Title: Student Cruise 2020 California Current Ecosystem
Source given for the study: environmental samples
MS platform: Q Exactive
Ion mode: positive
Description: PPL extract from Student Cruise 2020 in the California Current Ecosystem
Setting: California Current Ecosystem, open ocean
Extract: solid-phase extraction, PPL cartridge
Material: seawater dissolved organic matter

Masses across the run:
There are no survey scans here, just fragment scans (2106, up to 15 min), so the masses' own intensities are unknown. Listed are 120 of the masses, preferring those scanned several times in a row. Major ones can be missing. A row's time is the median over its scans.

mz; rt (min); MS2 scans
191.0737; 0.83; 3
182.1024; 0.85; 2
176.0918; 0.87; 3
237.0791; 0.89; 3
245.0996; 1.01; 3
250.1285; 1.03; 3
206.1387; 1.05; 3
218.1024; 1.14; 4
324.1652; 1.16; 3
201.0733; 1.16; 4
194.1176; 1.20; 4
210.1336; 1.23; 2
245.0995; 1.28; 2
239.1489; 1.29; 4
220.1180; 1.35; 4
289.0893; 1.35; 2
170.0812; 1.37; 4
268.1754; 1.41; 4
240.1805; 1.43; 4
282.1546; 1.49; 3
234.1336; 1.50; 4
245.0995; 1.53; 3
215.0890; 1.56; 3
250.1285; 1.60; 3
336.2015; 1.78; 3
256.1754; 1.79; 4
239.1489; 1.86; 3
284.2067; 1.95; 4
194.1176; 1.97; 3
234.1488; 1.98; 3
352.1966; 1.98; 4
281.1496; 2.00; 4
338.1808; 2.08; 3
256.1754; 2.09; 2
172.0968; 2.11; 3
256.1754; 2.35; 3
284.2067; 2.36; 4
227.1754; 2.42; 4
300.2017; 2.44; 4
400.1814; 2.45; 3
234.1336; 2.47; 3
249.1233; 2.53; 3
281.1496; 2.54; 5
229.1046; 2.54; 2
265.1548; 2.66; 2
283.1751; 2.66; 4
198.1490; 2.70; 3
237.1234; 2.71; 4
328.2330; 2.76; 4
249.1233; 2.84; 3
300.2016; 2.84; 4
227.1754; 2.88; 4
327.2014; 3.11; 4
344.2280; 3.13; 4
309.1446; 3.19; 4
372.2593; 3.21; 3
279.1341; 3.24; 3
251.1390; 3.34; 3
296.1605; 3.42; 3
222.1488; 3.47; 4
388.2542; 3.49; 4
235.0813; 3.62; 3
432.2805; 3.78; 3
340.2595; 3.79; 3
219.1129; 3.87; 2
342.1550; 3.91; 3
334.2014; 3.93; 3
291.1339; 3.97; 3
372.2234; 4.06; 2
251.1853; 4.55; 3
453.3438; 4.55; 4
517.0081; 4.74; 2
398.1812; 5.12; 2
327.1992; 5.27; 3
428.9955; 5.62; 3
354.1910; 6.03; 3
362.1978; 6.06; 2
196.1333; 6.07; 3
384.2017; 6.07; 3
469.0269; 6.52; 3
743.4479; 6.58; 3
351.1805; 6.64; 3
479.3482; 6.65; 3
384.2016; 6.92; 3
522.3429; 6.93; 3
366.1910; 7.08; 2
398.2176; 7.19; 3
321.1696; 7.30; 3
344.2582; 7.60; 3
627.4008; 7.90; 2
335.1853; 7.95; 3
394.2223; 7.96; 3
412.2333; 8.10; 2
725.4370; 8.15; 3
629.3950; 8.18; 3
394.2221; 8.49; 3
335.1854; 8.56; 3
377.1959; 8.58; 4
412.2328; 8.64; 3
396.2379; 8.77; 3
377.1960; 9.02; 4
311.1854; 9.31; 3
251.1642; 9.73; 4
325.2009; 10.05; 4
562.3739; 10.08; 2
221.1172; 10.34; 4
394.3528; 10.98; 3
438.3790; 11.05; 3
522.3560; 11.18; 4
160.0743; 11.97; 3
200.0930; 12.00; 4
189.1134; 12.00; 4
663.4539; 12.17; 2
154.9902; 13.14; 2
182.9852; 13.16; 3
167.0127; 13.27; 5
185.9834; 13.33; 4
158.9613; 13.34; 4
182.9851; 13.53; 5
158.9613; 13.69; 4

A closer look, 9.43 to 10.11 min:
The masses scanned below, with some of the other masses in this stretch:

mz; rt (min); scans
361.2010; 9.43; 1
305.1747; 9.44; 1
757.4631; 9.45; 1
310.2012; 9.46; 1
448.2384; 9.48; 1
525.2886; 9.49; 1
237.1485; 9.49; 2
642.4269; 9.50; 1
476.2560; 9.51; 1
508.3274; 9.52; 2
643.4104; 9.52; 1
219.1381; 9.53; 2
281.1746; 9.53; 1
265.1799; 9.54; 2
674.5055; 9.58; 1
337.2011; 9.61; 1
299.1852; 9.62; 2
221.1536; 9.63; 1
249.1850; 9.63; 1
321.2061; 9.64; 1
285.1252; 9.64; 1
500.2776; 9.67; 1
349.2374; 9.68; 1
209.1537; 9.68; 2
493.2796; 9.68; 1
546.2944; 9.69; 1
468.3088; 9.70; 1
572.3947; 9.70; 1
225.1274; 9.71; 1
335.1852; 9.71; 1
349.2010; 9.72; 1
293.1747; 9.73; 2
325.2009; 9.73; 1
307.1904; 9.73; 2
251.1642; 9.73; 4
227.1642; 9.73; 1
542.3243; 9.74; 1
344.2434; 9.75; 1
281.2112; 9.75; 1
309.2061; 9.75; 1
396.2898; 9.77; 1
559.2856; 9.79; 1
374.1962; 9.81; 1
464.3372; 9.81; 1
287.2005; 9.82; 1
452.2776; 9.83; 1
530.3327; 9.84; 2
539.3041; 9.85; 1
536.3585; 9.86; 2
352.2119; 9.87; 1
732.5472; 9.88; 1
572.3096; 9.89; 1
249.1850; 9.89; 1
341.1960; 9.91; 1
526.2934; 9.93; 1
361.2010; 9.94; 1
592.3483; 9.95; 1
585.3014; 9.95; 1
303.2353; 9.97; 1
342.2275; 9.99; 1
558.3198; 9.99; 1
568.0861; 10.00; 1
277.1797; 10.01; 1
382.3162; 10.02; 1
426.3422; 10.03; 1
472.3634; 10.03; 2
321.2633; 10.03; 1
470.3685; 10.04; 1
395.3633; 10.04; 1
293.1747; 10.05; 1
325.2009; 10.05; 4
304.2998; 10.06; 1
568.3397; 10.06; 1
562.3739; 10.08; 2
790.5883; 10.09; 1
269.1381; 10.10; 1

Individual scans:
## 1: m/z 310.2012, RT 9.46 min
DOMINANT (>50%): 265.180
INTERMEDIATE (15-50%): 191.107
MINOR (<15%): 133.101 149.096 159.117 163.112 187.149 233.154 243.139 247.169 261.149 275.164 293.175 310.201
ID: Composition C17H28NO4+; not identified further.
Peaks: 149.096: C10H13O+; 163.112: C11H15O+; 191.107: C12H15O2+; 233.154: C15H21O2+ (C2H7NO2 lost); 247.169: C16H23O2+ (CH5NO2 lost); 261.149: C16H21O3+; 265.180: C16H25O3+ (CH3NO lost); 275.164: C17H23O3+ (H2O + NH3 lost); 293.175: C17H25O4+ (NH3 lost); 310.201: C17H28NO4+ (precursor)

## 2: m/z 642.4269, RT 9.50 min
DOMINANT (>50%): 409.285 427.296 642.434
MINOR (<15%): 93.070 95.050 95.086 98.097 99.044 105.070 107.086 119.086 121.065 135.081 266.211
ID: Formula candidates: C40H56N3O4+, score 0.61. If right, neutral C40H55N3O4, [M+H]+. Under C40H56N3O4+: assigned product ions: 427.296 C26H39N2O3+, 409.285 C26H37N2O2+, 266.211 C16H28NO2+, 135.081 C9H11O+, 121.065 C8H9O+, 119.086 C9H11+, 107.086 C8H11+, 105.070 C8H9+, 99.044 C5H7O2+, 98.097 C6H12N+, 95.086 C7H11+, 95.050 C6H7O+, 93.070 C7H9+. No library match.

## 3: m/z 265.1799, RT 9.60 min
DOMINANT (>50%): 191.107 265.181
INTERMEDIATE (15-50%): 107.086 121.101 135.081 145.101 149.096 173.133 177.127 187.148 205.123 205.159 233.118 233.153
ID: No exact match. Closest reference: Walleminone, C=C1CC(O)C(O)C(C)C(=O)CC2C1CC2(C)C ([M+H-H2O]+ 235.1693), shifted by +30.0106 (+CH2O). Ion formula C16H25O3+. The formula is firmer than the structure.
Peaks: 107.086: C8H11+; 121.101: C9H13+; 135.081: C9H11O+; 145.101: C11H13+; 149.096: C10H13O+; 173.133: C13H17+ (C3H8O3 lost); 177.127: C12H17O+ (C4H8O2 lost); 191.107: C12H15O2+ (C4H10O lost); 205.123: C13H17O2+ (C3H8O lost); 205.159: C14H21O+ (C2H4O2 lost); 265.181: C16H25O3+ (precursor)

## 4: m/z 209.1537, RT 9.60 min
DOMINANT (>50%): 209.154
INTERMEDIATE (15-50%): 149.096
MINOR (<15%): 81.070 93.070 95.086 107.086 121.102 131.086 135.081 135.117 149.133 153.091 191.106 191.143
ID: Composition C13H21O2+; not identified further.
Peaks: 81.070: C6H9+; 93.070: C7H9+; 95.086: C7H11+; 107.086: C8H11+; 121.102: C9H13+ (C4H8O2 lost); 131.086: C10H11+; 135.081: C9H11O+ (C4H10O lost); 135.117: C10H15+ (C3H6O2 lost); 149.096: C10H13O+ (C3H8O lost); 149.133: C11H17+ (C2H4O2 lost); 153.091: C9H13O2+ (C4H8 lost); 191.143: C13H19O+ (H2O lost); 209.154: C13H21O2+ (precursor)

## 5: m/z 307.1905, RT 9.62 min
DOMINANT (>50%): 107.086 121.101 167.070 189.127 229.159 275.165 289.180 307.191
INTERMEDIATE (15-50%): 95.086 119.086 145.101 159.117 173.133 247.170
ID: Composition C18H27O4+; not identified further.
Peaks: 95.086: C7H11+; 107.086: C8H11+; 119.086: C9H11+; 121.101: C9H13+; 145.101: C11H13+; 159.117: C12H15+; 167.070: C9H11O3+; 173.133: C13H17+; 189.127: C13H17O+; 229.159: C16H21O+ (C2H6O3 lost); 247.170: C16H23O2+ (C2H4O2 lost); 275.165: C17H23O3+ (CH4O lost); 289.180: C18H25O3+ (H2O lost); 307.191: C18H27O4+ (precursor)

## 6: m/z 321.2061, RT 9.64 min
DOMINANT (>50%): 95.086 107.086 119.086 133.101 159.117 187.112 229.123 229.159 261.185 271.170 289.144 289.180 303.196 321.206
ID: Composition C19H29O4+; not identified further.
Peaks: 95.086: C7H11+; 107.086: C8H11+; 119.086: C9H11+; 159.117: C12H15+; 187.112: C13H15O+; 229.159: C16H21O+ (C3H8O3 lost); 261.185: C17H25O2+ (C2H4O2 lost); 271.170: C18H23O2+; 289.180: C18H25O3+ (CH4O lost); 303.196: C19H27O3+ (H2O lost); 321.206: C19H29O4+ (precursor)

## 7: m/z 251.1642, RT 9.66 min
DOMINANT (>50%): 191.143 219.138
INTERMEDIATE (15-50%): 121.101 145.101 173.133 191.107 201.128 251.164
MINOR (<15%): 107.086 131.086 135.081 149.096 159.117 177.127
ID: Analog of Methyl jasmonate (CCC=CCC1C(=O)CCC1CC(=O)OC); mass difference +26.0157, +C2H2. So [M+H]+ of C15H22O3. Suggests C2H2 more (two carbons and a double bond). The formula is firmer than the structure.
Peaks: 107.086: C8H11+; 121.101: C9H13+; 131.086: C10H11+; 135.081: C9H11O+; 145.101: C11H13+; 149.096: C10H13O+; 159.117: C12H15+ (C3H8O3 lost); 173.133: C13H17+ (C2H6O3 lost); 177.127: C12H17O+ (C3H6O2 lost); 191.107: C12H15O2+ (C3H8O lost); 191.143: C13H19O+ (C2H4O2 lost); 201.128: C14H17O+; 219.138: C14H19O2+ (CH4O lost); 251.164: C15H23O3+ (precursor)

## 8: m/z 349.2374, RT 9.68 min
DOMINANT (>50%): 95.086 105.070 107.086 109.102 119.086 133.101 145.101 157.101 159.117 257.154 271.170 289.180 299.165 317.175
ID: C21H33O4+; most likely C21H32O4 as [M+H]+. No structure assigned.
Peaks: 95.086: C7H11+; 105.070: C8H9+; 107.086: C8H11+; 109.102: C8H13+; 119.086: C9H11+; 145.101: C11H13+; 157.101: C12H13+; 159.117: C12H15+; 271.170: C18H23O2+; 289.180: C18H25O3+ (C3H8O lost)

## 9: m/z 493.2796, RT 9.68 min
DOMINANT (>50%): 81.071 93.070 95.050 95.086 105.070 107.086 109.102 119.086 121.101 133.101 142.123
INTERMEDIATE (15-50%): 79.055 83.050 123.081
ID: Composition C27H41O8+; not identified further.
Peaks: 79.055: C6H7+; 81.071: C6H9+; 83.050: C5H7O+; 93.070: C7H9+; 95.050: C6H7O+; 95.086: C7H11+; 105.070: C8H9+; 107.086: C8H11+; 109.102: C8H13+; 119.086: C9H11+; 121.101: C9H13+; 123.081: C8H11O+

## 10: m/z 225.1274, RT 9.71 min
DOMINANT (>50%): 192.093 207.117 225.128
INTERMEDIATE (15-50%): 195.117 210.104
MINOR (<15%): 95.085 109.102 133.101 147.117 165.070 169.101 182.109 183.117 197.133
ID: Composition C16H17O+; not identified further.
Peaks: 169.101: C13H13+ (C3H4O lost); 192.093: C15H12+•; 195.117: C15H15+ (CH2O lost); 197.133: C15H17+ (CO lost); 207.117: C16H15+ (H2O lost); 210.104: C15H14O+•; 225.128: C16H17O+ (precursor)

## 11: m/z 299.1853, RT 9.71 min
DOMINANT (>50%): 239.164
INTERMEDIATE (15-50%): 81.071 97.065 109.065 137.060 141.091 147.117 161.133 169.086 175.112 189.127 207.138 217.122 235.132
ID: Composition C16H27O5+; not identified further.
Possible structures for C16H26O5 [M+H]+ (probability): Artemether, COC1OC2OC3(C)CCC4C(C)CCC(C1C)C24OO3, p=0.16; COC(=O)CC=C(C)CC=CCC(C)C(O)CC(=O)OC, p=0.03; something else, p=0.81
Peaks: 81.071: C6H9+; 97.065: C6H9O+; 109.065: C7H9O+; 137.060: C8H9O2+; 141.091: C8H13O2+; 147.117: C11H15+; 161.133: C12H17+; 169.086: C9H13O3+; 189.127: C13H17O+; 207.138: C13H19O2+ (C3H8O3 lost); 217.122: C14H17O2+; 239.164: C14H23O3+ (C2H4O2 lost)

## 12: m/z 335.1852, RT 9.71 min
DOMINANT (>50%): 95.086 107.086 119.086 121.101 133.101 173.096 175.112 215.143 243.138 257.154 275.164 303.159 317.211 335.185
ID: Composition C19H27O5+; not identified further.
Peaks: 95.086: C7H11+; 107.086: C8H11+; 119.086: C9H11+; 121.101: C9H13+; 173.096: C12H13O+; 175.112: C12H15O+; 215.143: C15H19O+; 243.138: C16H19O2+ (C3H8O3 lost); 257.154: C17H21O2+ (C2H6O3 lost); 275.164: C17H23O3+ (C2H4O2 lost); 303.159: C18H23O4+ (CH4O lost); 335.185: C19H27O5+ (precursor)

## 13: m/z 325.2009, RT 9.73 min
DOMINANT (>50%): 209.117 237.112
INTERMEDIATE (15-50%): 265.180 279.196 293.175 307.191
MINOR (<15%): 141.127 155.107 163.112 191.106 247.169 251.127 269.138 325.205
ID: Composition C18H29O5+; not identified further.
Peaks: 141.127: C9H17O+; 155.107: C9H15O2+; 163.112: C11H15O+; 191.106: C12H15O2+; 209.117: C12H17O3+; 237.112: C13H17O4+ (C5H12O lost); 247.169: C16H23O2+ (C2H6O3 lost); 265.180: C16H25O3+ (C2H4O2 lost); 269.138: C14H21O5+ (C4H8 lost); 279.196: C17H27O3+ (CH2O2 lost); 293.175: C17H25O4+ (CH4O lost); 307.191: C18H27O4+ (H2O lost); 325.205: C18H29O5+ (precursor)

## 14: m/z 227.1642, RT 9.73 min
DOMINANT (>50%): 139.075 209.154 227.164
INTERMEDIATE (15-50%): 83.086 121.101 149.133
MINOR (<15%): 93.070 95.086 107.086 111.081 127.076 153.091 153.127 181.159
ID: Composition C13H23O3+; not identified further.
Peaks: 83.086: C6H11+; 93.070: C7H9+; 95.086: C7H11+; 107.086: C8H11+; 111.081: C7H11O+; 121.101: C9H13+; 127.076: C7H11O2+; 139.075: C8H11O2+ (C5H12O lost); 149.133: C11H17+ (C2H6O3 lost); 153.091: C9H13O2+ (C4H10O lost); 153.127: C10H17O+ (C3H6O2 lost); 181.159: C12H21O+ (CH2O2 lost); 209.154: C13H21O2+ (H2O lost); 227.164: C13H23O3+ (precursor)

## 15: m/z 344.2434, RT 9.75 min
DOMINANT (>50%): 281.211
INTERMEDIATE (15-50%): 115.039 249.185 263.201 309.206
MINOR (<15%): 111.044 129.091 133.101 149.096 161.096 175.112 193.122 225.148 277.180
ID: Composition C18H34NO5+; not identified further.
Peaks: 111.044: C6H7O2+; 115.039: C5H7O3+; 129.091: C7H13O2+; 149.096: C10H13O+; 161.096: C11H13O+; 175.112: C12H15O+; 225.148: C13H21O3+; 249.185: C16H25O2+; 263.201: C17H27O2+; 277.180: C17H25O3+; 281.211: C17H29O3+ (CH5NO2 lost); 309.206: C18H29O4+ (H2O + NH3 lost)

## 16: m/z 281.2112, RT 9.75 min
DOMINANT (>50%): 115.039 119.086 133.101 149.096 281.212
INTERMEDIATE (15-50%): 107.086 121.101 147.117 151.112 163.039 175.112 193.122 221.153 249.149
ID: Composition C17H29O3+; not identified further.
Peaks: 107.086: C8H11+; 115.039: C5H7O3+; 119.086: C9H11+; 121.101: C9H13+; 147.117: C11H15+; 149.096: C10H13O+; 151.112: C10H15O+; 193.122: C12H17O2+ (C5H12O lost); 281.212: C17H29O3+ (precursor)

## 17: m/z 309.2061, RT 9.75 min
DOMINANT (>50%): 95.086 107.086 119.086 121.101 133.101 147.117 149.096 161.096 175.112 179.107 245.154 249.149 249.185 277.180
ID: Composition C18H29O4+; not identified further.
Peaks: 95.086: C7H11+; 107.086: C8H11+; 119.086: C9H11+; 121.101: C9H13+; 147.117: C11H15+; 149.096: C10H13O+; 161.096: C11H13O+; 175.112: C12H15O+; 179.107: C11H15O2+; 245.154: C16H21O2+; 249.149: C15H21O3+ (C3H8O lost); 249.185: C16H25O2+ (C2H4O2 lost); 277.180: C17H25O3+ (CH4O lost)

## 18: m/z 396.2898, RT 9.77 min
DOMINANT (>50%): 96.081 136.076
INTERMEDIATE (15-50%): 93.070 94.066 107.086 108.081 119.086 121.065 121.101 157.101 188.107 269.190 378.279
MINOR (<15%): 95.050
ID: Composition C26H38NO2+; not identified further.
Peaks: 93.070: C7H9+; 94.066: C6H8N+; 95.050: C6H7O+; 96.081: C6H10N+; 107.086: C8H11+; 108.081: C7H10N+; 119.086: C9H11+; 121.065: C8H9O+; 121.101: C9H13+; 136.076: C8H10NO+; 157.101: C12H13+; 188.107: C12H14NO+; 269.190: C19H25O+; 378.279: C26H36NO+ (H2O lost)

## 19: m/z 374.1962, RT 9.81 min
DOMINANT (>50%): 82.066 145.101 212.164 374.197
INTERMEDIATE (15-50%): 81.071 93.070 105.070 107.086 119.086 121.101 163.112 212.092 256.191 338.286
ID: Composition C21H28NO5+; not identified further.
Peaks: 81.071: C6H9+; 82.066: C5H8N+; 93.070: C7H9+; 105.070: C8H9+; 107.086: C8H11+; 119.086: C9H11+; 121.101: C9H13+; 145.101: C11H13+; 163.112: C11H15O+; 212.092: C10H14NO4+; 212.164: C12H22NO2+; 374.197: C21H28NO5+ (precursor)

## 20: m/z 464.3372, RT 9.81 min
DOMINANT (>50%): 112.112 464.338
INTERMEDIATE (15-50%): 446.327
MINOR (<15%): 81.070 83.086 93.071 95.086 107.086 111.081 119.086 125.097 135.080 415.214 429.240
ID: Best ion formula, uncertain: C27H46NO5+.
Peaks: 81.070: C6H9+; 83.086: C6H11+; 93.071: C7H9+; 95.086: C7H11+; 107.086: C8H11+; 111.081: C7H11O+; 112.112: C7H14N+; 119.086: C9H11+; 125.097: C8H13O+; 135.080: C9H11O+; 446.327: C27H44NO4+ (H2O lost); 464.338: C27H46NO5+ (precursor)

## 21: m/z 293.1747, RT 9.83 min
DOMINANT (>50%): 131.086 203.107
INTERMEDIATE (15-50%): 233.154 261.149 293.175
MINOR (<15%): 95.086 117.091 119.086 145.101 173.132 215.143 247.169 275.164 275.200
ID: Composition C17H25O4+; not identified further.
Peaks: 95.086: C7H11+; 117.091: C6H13O2+; 119.086: C9H11+; 131.086: C10H11+; 145.101: C11H13+; 173.132: C13H17+; 203.107: C13H15O2+ (C4H10O2 lost); 215.143: C15H19O+ (C2H6O3 lost); 233.154: C15H21O2+ (C2H4O2 lost); 247.169: C16H23O2+ (CH2O2 lost); 261.149: C16H21O3+ (CH4O lost); 275.164: C17H23O3+ (H2O lost); 293.175: C17H25O4+ (precursor)

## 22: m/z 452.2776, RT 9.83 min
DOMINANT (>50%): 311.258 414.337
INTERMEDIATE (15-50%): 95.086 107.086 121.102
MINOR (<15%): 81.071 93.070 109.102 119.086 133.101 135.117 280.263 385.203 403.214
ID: Fragments are those of a lysophosphatidylethanolamine. Mass fits LPE 16:1, C21H42NO7P, as [M+H]+.
Peaks: 81.071: C6H9+; 93.070: C7H9+; 95.086: C7H11+; 107.086: C8H11+; 109.102: C8H13+; 119.086: C9H11+; 121.102: C9H13+; 135.117: C10H15+; 280.263: C18H34NO+; 311.258: C19H35O3+

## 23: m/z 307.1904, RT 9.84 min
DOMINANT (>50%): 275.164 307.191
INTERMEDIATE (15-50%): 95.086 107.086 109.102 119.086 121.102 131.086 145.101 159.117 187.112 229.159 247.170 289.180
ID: Composition C18H27O4+; not identified further.
Peaks: 95.086: C7H11+; 107.086: C8H11+; 109.102: C8H13+; 119.086: C9H11+; 121.102: C9H13+; 131.086: C10H11+; 145.101: C11H13+; 159.117: C12H15+; 187.112: C13H15O+; 229.159: C16H21O+ (C2H6O3 lost); 247.170: C16H23O2+ (C2H4O2 lost); 275.164: C17H23O3+ (CH4O lost); 289.180: C18H25O3+ (H2O lost); 307.191: C18H27O4+ (precursor)

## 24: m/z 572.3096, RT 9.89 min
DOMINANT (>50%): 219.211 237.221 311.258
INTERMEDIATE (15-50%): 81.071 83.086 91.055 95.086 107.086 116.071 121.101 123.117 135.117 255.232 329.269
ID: Composition C25H50NO11S+; not identified further. Class: Glycerolipids.
Peaks: 81.071: C6H9+; 83.086: C6H11+; 91.055: C7H7+; 95.086: C7H11+; 107.086: C8H11+; 121.101: C9H13+; 123.117: C9H15+; 135.117: C10H15+; 219.211: C16H27+; 237.221: C16H29O+; 255.232: C16H31O2+; 311.258: C19H35O3+; 329.269: C19H37O4+

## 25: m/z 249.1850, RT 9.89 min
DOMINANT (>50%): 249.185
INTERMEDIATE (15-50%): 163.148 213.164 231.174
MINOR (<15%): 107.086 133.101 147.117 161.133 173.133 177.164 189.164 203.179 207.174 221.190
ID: Composition C16H25O2+; not identified further.
Peaks: 107.086: C8H11+; 147.117: C11H15+; 161.133: C12H17+ (C4H8O2 lost); 163.148: C12H19+ (C4H6O2 lost); 173.133: C13H17+ (C3H8O2 lost); 177.164: C13H21+ (C3H4O2 lost); 189.164: C14H21+ (C2H4O2 lost); 203.179: C15H23+ (CH2O2 lost); 207.174: C14H23O+ (C2H2O lost); 213.164: C16H21+ (2 H2O lost); 221.190: C15H25O+ (CO lost); 231.174: C16H23O+ (H2O lost); 249.185: C16H25O2+ (precursor)

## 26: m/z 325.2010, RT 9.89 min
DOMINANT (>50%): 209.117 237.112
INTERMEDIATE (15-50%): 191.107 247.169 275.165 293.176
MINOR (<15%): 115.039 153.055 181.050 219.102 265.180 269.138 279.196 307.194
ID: Best ion formula, uncertain: C18H29O5+.
Peaks: 115.039: C5H7O3+; 153.055: C8H9O3+; 181.050: C9H9O4+; 191.107: C12H15O2+; 209.117: C12H17O3+; 237.112: C13H17O4+ (C5H12O lost); 247.169: C16H23O2+ (C2H6O3 lost); 265.180: C16H25O3+ (C2H4O2 lost); 275.165: C17H23O3+; 279.196: C17H27O3+ (CH2O2 lost); 293.176: C17H25O4+ (CH4O lost)

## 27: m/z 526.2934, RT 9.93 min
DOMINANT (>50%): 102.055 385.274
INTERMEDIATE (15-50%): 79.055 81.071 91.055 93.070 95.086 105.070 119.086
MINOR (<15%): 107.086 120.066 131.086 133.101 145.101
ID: Composition C27H45NO7P+; not identified further. Class: Glycerophospholipids.
Peaks: 79.055: C6H7+; 81.071: C6H9+; 91.055: C7H7+; 93.070: C7H9+; 95.086: C7H11+; 102.055: C4H8NO2+; 105.070: C8H9+; 107.086: C8H11+; 119.086: C9H11+; 120.066: C4H10NO3+; 131.086: C10H11+; 145.101: C11H13+; 385.274: C25H37O3+

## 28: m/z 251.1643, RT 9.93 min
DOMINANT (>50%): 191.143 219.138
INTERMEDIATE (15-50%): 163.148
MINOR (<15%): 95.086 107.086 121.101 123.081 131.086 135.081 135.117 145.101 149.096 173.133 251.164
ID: C15H23O3+; most likely C15H22O3 as [M+H]+. No structure assigned.
Peaks: 107.086: C8H11+; 121.101: C9H13+; 135.081: C9H11O+; 135.117: C10H15+; 149.096: C10H13O+; 163.148: C12H19+ (C3H4O3 lost); 173.133: C13H17+ (C2H6O3 lost); 191.143: C13H19O+ (C2H4O2 lost); 219.138: C14H19O2+ (CH4O lost); 251.164: C15H23O3+ (precursor)

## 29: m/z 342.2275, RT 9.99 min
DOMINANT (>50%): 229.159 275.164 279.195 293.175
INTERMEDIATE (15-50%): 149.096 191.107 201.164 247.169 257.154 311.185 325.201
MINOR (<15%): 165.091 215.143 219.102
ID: Composition C18H32NO5+; not identified further.
Peaks: 149.096: C10H13O+; 165.091: C10H13O2+; 201.164: C15H21+; 215.143: C15H19O+; 229.159: C16H21O+; 247.169: C16H23O2+; 257.154: C17H21O2+; 275.164: C17H23O3+; 279.195: C17H27O3+ (CH5NO2 lost); 293.175: C17H25O4+; 325.201: C18H29O5+ (NH3 lost)

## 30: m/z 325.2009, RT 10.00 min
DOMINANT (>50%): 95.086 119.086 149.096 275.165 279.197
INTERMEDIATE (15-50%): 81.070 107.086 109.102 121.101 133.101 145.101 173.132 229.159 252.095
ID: Composition C18H29O5+; not identified further.
Peaks: 81.070: C6H9+; 95.086: C7H11+; 107.086: C8H11+; 109.102: C8H13+; 119.086: C9H11+; 121.101: C9H13+; 145.101: C11H13+; 149.096: C10H13O+; 173.132: C13H17+; 229.159: C16H21O+; 275.165: C17H23O3+; 279.197: C17H27O3+ (CH2O2 lost)

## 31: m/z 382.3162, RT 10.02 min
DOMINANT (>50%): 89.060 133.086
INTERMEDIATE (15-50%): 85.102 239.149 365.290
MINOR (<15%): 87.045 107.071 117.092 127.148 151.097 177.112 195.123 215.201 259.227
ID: C19H44NO6+; most likely C19H40O6 as [M+NH4]+. No structure assigned.
Peaks: 85.102: C6H13+; 89.060: C4H9O2+; 151.097: C6H15O4+; 177.112: C8H17O4+; 239.149: C10H23O6+; 365.290: C19H41O6+ (NH3 lost)

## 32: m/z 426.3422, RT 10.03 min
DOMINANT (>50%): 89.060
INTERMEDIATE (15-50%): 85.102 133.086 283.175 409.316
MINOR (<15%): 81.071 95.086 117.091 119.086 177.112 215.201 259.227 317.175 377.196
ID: C21H48NO7+; most likely C21H44O7 as [M+NH4]+. No structure assigned.
Possible structures for C21H44O7 [M+NH4]+ (probability): CCCCCCCCCOCCOCCOCCOCCOCCOCCO, p=0.49; something else, p=0.51
Peaks: 85.102: C6H13+; 89.060: C4H9O2+; 177.112: C8H17O4+; 215.201: C13H27O2+; 283.175: C12H27O7+; 409.316: C21H45O7+ (NH3 lost)

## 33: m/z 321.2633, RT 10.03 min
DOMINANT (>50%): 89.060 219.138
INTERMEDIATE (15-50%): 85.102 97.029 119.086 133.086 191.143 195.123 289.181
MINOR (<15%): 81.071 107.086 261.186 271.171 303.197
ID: Composition C17H37O5+; not identified further. Another ion of the same compound would help confirm this.
Peaks: 81.071: C6H9+; 85.102: C6H13+; 97.029: C5H5O2+; 107.086: C8H11+; 119.086: C9H11+; 195.123: C8H19O5+

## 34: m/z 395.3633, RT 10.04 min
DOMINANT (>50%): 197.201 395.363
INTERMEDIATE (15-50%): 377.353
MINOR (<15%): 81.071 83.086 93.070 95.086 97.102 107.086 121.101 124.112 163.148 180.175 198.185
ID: Best ion formula, uncertain: C24H47N2O2+.
Peaks: 180.175: C12H22N+; 197.201: C12H25N2+; 198.185: C12H24NO+; 377.353: C24H45N2O+ (H2O lost); 395.363: C24H47N2O2+ (precursor)

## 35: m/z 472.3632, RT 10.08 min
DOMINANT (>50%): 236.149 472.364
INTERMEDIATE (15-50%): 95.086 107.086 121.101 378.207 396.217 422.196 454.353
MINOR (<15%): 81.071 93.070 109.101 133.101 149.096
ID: Level 3: LDGTS 16:1 | C26H49NO6 | [M+H]+.
Peaks: 81.071: C6H9+; 93.070: C7H9+; 95.086: C7H11+; 107.086: C8H11+; 109.101: C8H13+; 121.101: C9H13+; 149.096: C10H13O+; 236.149: C10H22NO5+; 454.353: C26H48NO5+ (H2O lost); 472.364: C26H50NO6+ (precursor)

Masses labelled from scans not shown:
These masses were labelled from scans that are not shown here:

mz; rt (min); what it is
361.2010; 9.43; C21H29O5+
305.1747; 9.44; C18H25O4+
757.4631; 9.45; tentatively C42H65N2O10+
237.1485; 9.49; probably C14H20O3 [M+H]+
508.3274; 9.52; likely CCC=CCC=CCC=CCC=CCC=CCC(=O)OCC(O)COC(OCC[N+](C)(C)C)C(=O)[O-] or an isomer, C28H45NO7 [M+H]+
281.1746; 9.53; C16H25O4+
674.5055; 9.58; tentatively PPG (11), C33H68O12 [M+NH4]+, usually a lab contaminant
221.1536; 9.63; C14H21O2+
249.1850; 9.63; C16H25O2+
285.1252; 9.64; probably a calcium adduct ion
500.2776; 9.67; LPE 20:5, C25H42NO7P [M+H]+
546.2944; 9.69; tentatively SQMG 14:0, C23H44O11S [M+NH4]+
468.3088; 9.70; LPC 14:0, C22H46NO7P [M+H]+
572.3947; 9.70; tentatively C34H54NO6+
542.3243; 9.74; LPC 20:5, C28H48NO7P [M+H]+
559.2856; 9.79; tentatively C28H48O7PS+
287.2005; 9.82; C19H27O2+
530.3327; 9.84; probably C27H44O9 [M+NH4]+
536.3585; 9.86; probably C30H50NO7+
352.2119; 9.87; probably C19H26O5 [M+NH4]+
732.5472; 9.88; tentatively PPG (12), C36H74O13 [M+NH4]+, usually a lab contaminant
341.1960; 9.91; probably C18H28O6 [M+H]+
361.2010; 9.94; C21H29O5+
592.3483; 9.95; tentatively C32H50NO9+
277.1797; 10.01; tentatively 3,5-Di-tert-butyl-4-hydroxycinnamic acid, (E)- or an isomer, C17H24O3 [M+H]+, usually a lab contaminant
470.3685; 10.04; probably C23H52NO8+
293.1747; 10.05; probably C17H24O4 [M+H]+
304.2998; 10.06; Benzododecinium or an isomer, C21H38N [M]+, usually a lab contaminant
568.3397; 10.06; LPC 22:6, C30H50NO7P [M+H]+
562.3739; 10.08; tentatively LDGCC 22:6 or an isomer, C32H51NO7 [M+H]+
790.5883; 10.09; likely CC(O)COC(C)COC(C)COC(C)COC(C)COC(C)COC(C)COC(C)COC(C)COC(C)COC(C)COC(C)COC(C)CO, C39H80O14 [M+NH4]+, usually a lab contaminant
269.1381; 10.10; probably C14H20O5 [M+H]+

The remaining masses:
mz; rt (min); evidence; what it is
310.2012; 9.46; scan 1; C17H28NO4+
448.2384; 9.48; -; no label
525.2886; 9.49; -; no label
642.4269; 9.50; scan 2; no label
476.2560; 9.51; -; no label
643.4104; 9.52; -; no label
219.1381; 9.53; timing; probably [M+H-H2O]+ of the molecule that gives 237.1485 (C14H20O3)
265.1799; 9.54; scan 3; C16H25O3+
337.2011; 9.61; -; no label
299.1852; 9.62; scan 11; C16H27O5+
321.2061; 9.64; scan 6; C19H29O4+
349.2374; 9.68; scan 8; probably C21H32O4 [M+H]+
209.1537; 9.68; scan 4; C13H21O2+
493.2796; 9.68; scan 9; C27H41O8+
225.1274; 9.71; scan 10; C16H17O+
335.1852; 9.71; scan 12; C19H27O5+
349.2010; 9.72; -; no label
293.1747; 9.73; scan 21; C17H25O4+
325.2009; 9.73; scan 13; C18H29O5+
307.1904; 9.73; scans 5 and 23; C18H27O4+
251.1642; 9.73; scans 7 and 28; probably C15H22O3 [M+H]+
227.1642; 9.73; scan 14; C13H23O3+
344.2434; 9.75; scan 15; C18H34NO5+
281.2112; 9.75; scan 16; C17H29O3+
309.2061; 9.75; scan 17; C18H29O4+
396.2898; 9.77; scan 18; C26H38NO2+
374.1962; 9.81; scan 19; C21H28NO5+
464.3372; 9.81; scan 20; tentatively C27H46NO5+
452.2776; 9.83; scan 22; LPE 16:1, C21H42NO7P [M+H]+
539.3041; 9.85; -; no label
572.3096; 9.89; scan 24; C25H50NO11S+
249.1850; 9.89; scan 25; C16H25O2+
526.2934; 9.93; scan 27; C27H45NO7P+
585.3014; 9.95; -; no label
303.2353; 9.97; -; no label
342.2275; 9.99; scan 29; C18H32NO5+
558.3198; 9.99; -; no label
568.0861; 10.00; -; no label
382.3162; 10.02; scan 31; probably C19H40O6 [M+NH4]+
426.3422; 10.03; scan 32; probably C21H44O7 [M+NH4]+
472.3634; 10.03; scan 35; LDGTS 16:1, C26H49NO6 [M+H]+
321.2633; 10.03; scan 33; probably C17H37O5+
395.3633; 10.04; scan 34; tentatively C24H47N2O2+
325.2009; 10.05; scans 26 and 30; tentatively C18H29O5+

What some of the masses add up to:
- At 9.49 min, 2 masses probably come from one molecule, C14H20O3: 237.1485 [M+H]+ and 219.1381 [M+H-H2O]+.